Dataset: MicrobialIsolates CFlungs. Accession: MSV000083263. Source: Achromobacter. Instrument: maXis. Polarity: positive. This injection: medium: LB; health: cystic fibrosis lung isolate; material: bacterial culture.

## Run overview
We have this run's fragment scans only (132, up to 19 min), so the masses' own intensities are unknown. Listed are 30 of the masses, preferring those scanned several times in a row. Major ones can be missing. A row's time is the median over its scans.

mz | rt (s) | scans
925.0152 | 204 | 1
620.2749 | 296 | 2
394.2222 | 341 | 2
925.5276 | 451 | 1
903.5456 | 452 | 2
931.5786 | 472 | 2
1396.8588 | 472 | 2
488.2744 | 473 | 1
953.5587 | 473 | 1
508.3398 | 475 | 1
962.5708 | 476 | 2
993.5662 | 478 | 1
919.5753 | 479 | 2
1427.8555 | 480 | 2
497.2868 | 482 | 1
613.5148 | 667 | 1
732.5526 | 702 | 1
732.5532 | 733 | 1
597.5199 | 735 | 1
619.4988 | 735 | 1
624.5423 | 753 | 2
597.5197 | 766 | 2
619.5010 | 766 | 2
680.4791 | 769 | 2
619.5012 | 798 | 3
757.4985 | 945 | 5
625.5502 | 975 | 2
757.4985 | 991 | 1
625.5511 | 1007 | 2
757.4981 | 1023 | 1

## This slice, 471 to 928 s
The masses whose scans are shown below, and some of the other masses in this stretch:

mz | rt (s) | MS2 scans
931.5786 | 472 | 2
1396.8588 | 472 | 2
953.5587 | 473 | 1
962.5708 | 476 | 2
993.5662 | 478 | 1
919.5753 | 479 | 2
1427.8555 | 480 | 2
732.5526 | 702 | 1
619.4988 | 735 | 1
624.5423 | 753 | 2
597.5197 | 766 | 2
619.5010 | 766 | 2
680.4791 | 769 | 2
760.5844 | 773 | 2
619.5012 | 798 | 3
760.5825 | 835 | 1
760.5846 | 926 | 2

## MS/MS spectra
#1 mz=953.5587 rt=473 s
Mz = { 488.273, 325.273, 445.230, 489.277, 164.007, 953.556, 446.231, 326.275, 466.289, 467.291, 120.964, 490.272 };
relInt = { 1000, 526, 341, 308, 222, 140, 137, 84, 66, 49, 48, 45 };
Best ion formula, uncertain: C44H88N2NaO14P2+. This scan alone may not settle the call. (p = 0.84).
Assigned peaks: m/z 164.007 C2H8NNaO4P+ | m/z 953.556 precursor

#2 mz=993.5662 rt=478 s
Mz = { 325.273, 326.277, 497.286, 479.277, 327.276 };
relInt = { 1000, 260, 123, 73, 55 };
Tentatively the lipid LPG 17:1 (C23H45O9P, [2M+H]+). This ion alone may not settle the call. (p = 0.60).
Assigned peaks: m/z 325.273 C20H37O3+

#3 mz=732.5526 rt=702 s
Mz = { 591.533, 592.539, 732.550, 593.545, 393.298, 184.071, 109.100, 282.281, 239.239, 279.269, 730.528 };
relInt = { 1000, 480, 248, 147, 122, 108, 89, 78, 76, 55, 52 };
The ion is C40H79NO8P+. (p = 1.00). Likely class: Glycerophospholipids.
Assigned peaks: m/z 109.100 C8H13+ | m/z 239.239 C16H31O+ | m/z 279.269 C19H35O+ | m/z 282.281 C18H36NO+ | m/z 393.298 C24H41O4+ | m/z 591.533 C38H71O4+ | m/z 732.550 precursor

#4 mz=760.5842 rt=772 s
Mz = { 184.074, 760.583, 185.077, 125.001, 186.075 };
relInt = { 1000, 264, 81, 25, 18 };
C42H83NO8P+; most likely C42H82NO8P as [M+H]+. No structure assigned. (p = 0.90). Likely class: Glycerophospholipids. This scan alone may not settle the call.
Assigned peaks: m/z 184.074 C5H15NO4P+ | m/z 760.583 precursor

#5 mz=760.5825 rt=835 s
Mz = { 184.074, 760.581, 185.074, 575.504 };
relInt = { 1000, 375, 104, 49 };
C42H83NO8P+; most likely C42H82NO8P as [M+H]+. No structure assigned. (p = 0.81). Likely class: Glycerophospholipids.
Assigned peaks: m/z 575.504 C37H67O4+ | m/z 760.581 precursor

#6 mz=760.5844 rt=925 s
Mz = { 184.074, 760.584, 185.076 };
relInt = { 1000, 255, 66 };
Probably PC 34:1, C42H82NO8P, as [M+H]+. (p = 0.87)

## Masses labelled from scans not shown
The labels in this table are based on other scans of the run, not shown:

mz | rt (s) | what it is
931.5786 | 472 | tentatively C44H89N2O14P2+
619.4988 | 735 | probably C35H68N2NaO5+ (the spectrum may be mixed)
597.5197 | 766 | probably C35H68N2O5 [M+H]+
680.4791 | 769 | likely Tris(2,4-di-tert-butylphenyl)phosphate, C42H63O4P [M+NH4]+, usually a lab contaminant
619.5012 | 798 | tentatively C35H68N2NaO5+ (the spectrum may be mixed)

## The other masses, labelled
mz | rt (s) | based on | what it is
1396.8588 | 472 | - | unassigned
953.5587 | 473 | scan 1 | tentatively C44H88N2NaO14P2+
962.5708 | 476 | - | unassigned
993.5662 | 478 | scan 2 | tentatively LPG 17:1, C23H45O9P [2M+H]+
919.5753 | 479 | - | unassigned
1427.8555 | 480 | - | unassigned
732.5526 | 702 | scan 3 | C40H79NO8P+
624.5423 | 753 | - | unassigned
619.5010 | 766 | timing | probably [M+Na]+ of the molecule that gives 597.5197 (C35H68N2O5)
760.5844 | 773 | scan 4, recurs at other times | probably C42H82NO8P [M+H]+ (perhaps background, or a peak's tail)
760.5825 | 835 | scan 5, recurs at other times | probably C42H82NO8P [M+H]+ (perhaps background, or a peak's tail)
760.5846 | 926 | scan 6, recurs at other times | likely PC 34:1, C42H82NO8P [M+H]+ (perhaps background, or a peak's tail)

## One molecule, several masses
- At 766 s, 2 masses probably come from one molecule, C35H68N2O5: 597.5197 [M+H]+ and 619.5010 [M+Na]+.